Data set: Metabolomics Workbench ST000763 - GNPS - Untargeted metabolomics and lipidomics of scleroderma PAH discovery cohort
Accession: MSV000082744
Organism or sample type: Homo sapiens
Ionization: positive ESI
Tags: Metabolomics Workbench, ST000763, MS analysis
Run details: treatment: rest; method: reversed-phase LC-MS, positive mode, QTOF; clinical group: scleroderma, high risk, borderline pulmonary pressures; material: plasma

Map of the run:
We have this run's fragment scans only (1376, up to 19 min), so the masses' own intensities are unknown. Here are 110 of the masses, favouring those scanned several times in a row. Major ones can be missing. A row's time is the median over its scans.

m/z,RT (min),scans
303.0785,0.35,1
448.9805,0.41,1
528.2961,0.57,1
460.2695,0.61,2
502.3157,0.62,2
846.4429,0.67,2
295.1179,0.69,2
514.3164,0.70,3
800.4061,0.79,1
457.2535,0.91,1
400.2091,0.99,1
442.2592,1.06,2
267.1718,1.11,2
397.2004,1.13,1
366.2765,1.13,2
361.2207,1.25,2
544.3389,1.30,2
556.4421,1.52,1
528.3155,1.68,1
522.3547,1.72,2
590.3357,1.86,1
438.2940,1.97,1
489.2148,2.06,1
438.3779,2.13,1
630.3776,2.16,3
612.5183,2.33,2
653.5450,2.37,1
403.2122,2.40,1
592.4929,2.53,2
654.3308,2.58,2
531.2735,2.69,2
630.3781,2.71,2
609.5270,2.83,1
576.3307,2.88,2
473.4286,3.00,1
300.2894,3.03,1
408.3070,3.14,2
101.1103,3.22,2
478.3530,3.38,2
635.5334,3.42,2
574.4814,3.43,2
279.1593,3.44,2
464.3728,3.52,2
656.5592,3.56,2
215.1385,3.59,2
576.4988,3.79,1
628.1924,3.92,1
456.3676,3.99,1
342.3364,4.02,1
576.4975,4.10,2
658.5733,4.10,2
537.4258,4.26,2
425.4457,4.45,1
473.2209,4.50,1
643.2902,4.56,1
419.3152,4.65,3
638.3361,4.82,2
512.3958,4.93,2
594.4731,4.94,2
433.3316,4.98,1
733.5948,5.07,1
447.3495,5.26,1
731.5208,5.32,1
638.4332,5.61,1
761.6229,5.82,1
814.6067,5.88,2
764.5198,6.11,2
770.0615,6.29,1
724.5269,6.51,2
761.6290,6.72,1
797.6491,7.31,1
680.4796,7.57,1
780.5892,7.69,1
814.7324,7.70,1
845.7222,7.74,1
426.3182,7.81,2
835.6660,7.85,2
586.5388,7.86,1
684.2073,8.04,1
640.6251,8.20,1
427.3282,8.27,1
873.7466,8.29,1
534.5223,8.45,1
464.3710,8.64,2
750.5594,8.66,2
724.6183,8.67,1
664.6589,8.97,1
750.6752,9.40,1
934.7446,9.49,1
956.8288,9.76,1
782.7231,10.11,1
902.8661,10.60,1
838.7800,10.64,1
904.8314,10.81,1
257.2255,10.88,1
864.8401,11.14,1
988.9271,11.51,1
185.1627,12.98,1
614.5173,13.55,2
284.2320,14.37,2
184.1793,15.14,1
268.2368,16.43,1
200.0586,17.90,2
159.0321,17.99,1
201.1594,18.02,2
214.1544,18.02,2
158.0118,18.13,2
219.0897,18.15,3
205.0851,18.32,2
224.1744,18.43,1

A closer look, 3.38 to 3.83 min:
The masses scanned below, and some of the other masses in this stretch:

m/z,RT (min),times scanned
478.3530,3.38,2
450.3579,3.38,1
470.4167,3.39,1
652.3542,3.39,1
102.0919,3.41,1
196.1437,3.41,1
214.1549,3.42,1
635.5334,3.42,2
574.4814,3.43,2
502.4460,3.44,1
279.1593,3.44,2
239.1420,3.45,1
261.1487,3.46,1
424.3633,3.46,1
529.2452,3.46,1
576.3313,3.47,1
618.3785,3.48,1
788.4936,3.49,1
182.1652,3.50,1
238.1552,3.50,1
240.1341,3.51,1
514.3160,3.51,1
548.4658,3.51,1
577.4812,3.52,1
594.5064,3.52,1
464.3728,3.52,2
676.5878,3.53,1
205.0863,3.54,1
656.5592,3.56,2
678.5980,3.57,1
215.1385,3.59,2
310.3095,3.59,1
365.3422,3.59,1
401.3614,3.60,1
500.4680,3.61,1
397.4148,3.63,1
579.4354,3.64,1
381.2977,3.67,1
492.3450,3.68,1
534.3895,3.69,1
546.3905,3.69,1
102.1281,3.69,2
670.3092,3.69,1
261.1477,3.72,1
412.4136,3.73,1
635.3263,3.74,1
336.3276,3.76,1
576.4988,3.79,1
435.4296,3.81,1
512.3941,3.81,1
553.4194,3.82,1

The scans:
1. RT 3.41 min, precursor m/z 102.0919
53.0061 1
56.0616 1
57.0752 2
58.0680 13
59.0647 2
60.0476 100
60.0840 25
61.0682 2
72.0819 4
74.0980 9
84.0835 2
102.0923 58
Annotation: Ion formula probably C5H12NO+.

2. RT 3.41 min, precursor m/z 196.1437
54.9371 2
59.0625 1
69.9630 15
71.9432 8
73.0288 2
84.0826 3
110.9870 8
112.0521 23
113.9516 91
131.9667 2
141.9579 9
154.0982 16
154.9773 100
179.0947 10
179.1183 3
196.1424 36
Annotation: Ion formula probably C10H18N3O+. This ion alone may not settle the call. Much of the strong signal is not assigned to this ion.

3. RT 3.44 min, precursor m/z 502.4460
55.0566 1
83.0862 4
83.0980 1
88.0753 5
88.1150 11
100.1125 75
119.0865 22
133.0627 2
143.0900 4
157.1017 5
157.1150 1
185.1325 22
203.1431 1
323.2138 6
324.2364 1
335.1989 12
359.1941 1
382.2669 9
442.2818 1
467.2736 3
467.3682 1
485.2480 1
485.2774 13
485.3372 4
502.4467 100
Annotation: Tentative formulas, best first: C29H60NO5+, score 0.76. Under C29H60NO5+: fragment formulas: 185.1325 C14H17+, 157.1017 C12H13+, 119.0865 C9H11+, 83.0862 C6H11+. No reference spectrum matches.

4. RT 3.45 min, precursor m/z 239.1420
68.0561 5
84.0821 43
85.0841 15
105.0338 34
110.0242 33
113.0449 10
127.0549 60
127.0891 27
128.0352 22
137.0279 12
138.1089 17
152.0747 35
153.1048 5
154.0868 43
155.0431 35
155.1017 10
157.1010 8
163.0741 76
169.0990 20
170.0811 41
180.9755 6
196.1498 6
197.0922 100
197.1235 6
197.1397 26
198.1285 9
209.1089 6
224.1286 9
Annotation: Fragments with one fitting formula: 157.1010 C12H13+, 128.0352 C5H6NO3+, 127.0549 C10H7+. No confident formula. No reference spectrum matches.

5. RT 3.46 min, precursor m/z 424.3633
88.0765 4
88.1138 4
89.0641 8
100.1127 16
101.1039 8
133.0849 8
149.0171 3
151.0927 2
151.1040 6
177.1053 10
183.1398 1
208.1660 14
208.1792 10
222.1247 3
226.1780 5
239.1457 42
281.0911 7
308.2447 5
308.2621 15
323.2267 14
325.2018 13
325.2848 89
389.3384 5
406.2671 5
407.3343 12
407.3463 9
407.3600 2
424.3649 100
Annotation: Ion formula probably C22H50NO6+. This spectrum alone may not be enough to confirm it.

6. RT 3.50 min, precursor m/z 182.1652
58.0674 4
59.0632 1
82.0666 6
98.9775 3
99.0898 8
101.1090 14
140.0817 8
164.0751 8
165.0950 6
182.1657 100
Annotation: Ion formula probably C10H20N3+. This spectrum alone may not be enough to confirm it.

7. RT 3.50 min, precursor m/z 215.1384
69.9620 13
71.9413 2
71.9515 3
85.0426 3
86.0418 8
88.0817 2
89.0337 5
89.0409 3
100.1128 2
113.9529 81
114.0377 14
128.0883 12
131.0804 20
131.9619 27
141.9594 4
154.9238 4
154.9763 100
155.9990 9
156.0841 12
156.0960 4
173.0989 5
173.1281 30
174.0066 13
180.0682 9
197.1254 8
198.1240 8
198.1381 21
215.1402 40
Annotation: Ion formula probably C10H19N2O3+. This ion alone may not settle the call. Much of the strong signal is not assigned to this ion.

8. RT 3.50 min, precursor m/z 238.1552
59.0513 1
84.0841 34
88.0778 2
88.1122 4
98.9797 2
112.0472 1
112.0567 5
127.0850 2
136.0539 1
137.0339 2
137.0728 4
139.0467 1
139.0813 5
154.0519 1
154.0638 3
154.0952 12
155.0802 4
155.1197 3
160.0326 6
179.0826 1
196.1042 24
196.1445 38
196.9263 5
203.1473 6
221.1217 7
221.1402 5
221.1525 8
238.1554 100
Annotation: Ion formula probably C12H20N3O2+. This scan alone may not settle the call.

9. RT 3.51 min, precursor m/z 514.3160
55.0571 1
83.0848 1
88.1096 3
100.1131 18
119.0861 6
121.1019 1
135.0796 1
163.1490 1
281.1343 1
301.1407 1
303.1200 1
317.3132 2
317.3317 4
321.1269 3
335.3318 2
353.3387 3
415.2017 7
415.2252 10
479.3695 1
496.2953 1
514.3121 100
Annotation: Fragments with one fitting formula: 163.1490 C12H19+, 121.1019 C9H13+, 119.0861 C9H11+, 100.1131 C6H14N+, 83.0848 C6H11+. No confident formula. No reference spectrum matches.

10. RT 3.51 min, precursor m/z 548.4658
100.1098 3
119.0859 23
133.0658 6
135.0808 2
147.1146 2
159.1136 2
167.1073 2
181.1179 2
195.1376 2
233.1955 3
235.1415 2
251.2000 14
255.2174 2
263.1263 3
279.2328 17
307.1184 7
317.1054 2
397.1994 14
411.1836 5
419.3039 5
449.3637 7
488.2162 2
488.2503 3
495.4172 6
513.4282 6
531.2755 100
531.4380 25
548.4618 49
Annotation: Precursor loses NH3 to 531.4380. Fragments with one fitting formula: 119.0859 C9H11+. No confident formula. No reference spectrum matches.

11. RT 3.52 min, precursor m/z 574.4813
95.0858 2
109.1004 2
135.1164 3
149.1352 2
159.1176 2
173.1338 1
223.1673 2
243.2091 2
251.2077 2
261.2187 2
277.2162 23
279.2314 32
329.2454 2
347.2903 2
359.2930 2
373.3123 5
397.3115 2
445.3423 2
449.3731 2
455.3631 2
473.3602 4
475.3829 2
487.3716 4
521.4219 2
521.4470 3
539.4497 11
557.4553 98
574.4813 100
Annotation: The ion is C36H64NO4+. Estimated probability 0.99.
Peak assignments: 277.2162 = C18H29O2+; 279.2314 = C18H31O2+; 373.3123 = C25H41O2+; 473.3602 = C30H49O4+ loss of C6H15N; 557.4553 = C36H61O4+ loss of NH3; 574.4813 = C36H64NO4+ precursor

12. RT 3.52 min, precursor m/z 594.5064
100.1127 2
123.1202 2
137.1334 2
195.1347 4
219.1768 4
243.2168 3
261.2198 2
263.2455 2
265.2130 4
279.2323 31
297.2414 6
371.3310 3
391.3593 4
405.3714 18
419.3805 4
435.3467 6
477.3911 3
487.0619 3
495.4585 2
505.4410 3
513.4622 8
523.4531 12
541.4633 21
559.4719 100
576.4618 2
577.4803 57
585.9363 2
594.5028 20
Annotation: Likely formula C36H64O5 ([M+NH4]+, ion C36H68NO5+). Estimated probability 0.85.
Peak assignments: 279.2323 = C18H31O2+; 297.2414 = C18H33O3+; 391.3593 = C26H47O2+; 405.3714 = C27H49O2+ loss of C9H19NO3; 435.3467 = C27H47O4+ loss of C9H21NO; 523.4531 = C36H59O2+; 541.4633 = C36H61O3+ loss of 2 H2O + NH3; 559.4719 = C36H63O4+ loss of H2O + NH3; 577.4803 = C36H65O5+ loss of NH3; 594.5028 = C36H68NO5+ precursor

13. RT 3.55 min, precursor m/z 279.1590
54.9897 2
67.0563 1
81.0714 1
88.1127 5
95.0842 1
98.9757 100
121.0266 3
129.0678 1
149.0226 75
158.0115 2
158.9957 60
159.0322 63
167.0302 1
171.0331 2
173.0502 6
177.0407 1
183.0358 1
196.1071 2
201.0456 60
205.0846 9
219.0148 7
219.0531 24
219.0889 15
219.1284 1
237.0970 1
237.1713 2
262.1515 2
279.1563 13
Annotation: Probably not a sample metabolite as such: calcium adduct ion, CaC10H27N2O4+. Estimated probability 0.73.

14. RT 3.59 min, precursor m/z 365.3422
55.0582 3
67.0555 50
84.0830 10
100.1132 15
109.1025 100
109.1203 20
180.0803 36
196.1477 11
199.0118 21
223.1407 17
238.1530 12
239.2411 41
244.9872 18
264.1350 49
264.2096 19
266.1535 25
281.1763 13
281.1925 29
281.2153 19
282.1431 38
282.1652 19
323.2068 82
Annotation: Ion formula probably C24H45O2+. This scan alone may not settle the call.

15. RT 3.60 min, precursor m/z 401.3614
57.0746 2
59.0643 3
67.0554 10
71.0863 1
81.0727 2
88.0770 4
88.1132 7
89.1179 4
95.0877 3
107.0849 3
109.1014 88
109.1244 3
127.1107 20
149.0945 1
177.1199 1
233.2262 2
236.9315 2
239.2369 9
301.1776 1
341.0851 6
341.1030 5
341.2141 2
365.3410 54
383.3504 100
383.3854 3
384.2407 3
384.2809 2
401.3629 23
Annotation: Likely formula C24H48O4 ([M+H]+, ion C24H49O4+). Estimated probability 0.99. Class: Fatty Acyls.
Peak assignments: 109.1014 = C8H13+; 127.1107 = C8H15O+; 239.2369 = C16H31O+ loss of C8H18O3; 365.3410 = C24H45O2+ loss of 2 H2O; 383.3504 = C24H47O3+ loss of H2O; 401.3629 = C24H49O4+ precursor

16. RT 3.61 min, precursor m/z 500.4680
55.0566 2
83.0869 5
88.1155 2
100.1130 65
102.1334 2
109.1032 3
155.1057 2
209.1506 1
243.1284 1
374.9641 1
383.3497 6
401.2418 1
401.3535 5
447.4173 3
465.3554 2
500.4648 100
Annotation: Tentative formulas, best first: C30H62NO4+, score 0.77. Under C30H62NO4+: fragments: 447.4173 C30H55O2+, 383.3497 C24H47O3+, 100.1130 C6H14N+. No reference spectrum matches.

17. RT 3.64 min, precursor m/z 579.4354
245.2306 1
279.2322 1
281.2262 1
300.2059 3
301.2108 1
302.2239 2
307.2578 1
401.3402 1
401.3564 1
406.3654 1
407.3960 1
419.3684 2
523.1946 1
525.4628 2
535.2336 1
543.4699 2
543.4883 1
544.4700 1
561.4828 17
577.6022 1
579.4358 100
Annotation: Ion formula probably C36H60NaO4+. This ion alone may not settle the call.

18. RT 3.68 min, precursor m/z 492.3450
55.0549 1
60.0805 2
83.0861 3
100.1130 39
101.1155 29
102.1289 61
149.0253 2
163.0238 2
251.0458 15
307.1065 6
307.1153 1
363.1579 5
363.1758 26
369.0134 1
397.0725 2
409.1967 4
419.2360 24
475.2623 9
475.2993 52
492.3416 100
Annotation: Fragments with one fitting formula: 100.1130 C6H14N+, 83.0861 C6H11+. No confident formula. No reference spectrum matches.

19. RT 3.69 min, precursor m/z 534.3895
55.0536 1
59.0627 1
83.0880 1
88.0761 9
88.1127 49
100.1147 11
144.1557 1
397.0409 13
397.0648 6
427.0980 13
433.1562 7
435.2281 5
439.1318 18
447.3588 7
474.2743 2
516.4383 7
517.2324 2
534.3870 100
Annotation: Fragments with one fitting formula: 88.1127 C5H14N+, 88.0761 C4H10NO+. No confident formula. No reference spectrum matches.

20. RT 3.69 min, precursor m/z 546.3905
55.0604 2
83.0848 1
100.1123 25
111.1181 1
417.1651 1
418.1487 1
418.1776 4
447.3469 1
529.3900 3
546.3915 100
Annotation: Fragments with one fitting formula: 100.1123 C6H14N+, 83.0848 C6H11+. Tentative formulas, best first: C29H57NO6P+, score 0.25. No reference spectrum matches.

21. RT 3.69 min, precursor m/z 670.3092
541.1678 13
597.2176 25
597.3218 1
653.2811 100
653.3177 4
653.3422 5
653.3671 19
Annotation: Precursor loses NH3 to 653.2811. Tentative formulas, best first: C36H45N3NaO8+, score 0.28; C36H43F3N3O6+, score 0.11. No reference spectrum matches.

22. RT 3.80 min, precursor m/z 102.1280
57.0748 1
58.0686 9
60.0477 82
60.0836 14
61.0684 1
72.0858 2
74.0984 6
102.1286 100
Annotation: Ion formula probably C6H16N+.

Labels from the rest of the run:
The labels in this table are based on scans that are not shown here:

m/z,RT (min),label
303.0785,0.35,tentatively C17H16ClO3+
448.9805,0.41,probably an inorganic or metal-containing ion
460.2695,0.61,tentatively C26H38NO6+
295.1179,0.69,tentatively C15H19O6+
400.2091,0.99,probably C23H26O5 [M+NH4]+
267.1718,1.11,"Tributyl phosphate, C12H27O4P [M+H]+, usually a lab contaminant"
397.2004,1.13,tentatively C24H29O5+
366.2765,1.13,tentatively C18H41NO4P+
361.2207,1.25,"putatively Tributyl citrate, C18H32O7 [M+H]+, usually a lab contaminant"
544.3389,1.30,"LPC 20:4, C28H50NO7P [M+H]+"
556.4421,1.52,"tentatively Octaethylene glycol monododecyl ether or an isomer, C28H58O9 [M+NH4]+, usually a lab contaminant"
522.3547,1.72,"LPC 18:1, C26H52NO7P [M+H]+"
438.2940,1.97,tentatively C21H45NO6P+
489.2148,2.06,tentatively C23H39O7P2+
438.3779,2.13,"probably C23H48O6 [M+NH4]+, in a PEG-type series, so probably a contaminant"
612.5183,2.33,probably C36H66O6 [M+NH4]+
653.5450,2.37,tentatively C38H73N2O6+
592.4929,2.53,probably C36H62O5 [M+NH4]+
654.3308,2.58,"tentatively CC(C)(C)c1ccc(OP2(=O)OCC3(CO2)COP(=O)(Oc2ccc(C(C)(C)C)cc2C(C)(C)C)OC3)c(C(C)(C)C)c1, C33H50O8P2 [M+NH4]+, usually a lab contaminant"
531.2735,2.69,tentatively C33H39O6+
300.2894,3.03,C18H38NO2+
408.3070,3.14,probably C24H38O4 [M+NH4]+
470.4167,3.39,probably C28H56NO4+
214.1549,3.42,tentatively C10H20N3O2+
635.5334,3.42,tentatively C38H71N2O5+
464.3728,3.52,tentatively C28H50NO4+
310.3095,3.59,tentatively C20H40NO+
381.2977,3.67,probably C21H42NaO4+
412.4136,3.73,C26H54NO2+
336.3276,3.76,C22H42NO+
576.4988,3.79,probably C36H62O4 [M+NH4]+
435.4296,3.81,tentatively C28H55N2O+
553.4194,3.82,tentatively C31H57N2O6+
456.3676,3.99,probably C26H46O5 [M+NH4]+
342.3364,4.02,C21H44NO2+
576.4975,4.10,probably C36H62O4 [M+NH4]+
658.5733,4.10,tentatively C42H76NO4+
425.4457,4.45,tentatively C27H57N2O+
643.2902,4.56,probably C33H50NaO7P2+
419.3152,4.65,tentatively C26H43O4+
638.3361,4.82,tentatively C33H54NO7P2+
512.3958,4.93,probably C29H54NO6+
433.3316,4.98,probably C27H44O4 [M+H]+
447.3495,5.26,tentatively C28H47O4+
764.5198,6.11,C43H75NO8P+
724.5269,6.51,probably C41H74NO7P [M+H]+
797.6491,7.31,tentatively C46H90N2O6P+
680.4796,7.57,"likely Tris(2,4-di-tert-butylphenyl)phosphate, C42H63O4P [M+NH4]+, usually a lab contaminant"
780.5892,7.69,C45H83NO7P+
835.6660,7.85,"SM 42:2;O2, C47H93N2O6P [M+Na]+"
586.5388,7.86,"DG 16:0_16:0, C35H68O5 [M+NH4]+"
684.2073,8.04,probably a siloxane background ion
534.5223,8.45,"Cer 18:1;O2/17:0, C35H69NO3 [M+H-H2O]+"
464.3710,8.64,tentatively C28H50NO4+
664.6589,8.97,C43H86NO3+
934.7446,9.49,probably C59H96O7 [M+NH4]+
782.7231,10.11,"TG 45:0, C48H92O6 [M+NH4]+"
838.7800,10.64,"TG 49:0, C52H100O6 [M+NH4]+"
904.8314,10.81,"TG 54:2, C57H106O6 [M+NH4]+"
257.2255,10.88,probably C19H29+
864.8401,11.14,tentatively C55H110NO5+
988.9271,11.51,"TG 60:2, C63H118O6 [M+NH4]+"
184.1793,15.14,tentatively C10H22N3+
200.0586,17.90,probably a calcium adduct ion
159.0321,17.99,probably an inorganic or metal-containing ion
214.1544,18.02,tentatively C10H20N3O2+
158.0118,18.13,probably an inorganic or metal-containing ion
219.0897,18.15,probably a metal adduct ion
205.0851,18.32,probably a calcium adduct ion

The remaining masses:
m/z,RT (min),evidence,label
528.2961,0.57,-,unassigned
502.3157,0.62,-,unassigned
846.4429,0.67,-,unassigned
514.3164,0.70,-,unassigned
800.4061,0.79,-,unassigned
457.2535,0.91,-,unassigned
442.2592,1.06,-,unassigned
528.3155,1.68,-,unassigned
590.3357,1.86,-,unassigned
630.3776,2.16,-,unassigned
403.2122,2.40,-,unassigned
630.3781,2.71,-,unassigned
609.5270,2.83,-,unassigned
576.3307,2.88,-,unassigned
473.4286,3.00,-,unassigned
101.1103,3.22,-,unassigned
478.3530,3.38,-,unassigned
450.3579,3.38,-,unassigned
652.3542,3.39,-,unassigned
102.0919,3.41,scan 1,tentatively C5H12NO+
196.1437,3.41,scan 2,tentatively C10H18N3O+ (the spectrum may be mixed)
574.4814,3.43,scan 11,C36H64NO4+
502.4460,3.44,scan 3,unassigned
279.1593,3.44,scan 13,probably a calcium adduct ion
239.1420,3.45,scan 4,unassigned
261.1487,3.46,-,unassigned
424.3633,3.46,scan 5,tentatively C22H50NO6+
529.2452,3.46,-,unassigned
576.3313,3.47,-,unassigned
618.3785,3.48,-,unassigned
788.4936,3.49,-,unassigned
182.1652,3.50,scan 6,tentatively C10H20N3+
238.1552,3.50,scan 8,tentatively C12H20N3O2+
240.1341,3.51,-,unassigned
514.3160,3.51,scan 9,unassigned
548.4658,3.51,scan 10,unassigned
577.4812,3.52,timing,probably [M+H]+ of the molecule that gives 594.5064 (C36H64O5)
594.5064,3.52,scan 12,probably C36H64O5 [M+NH4]+
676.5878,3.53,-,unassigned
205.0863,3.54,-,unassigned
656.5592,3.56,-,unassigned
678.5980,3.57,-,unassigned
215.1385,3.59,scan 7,tentatively C10H19N2O3+ (the spectrum may be mixed)
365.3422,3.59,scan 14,tentatively C24H45O2+
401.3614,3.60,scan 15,probably C24H48O4 [M+H]+
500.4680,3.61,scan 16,unassigned
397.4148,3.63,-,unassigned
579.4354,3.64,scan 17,tentatively C36H60NaO4+
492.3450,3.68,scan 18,unassigned
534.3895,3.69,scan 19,unassigned
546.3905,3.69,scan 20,unassigned
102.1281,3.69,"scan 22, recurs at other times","tentatively C6H16N+ (perhaps background, or a peak's tail)"
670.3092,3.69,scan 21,unassigned
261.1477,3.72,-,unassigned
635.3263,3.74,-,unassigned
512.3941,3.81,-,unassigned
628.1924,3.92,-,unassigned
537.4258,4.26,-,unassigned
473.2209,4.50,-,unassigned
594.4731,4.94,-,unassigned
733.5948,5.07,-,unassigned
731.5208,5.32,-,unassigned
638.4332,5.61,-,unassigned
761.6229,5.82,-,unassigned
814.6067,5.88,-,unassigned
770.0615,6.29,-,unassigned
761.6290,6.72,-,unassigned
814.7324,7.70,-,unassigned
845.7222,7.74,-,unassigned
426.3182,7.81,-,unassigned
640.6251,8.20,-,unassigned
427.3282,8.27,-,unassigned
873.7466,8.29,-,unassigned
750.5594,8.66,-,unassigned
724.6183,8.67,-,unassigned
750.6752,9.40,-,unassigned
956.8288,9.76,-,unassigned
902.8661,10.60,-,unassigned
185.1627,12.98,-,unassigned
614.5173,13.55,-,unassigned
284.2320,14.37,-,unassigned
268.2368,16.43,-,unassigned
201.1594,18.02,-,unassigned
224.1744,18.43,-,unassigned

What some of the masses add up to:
- At 3.52 min, 2 masses probably come from one molecule, C36H64O5: 594.5064 [M+NH4]+ and 577.4812 [M+H]+.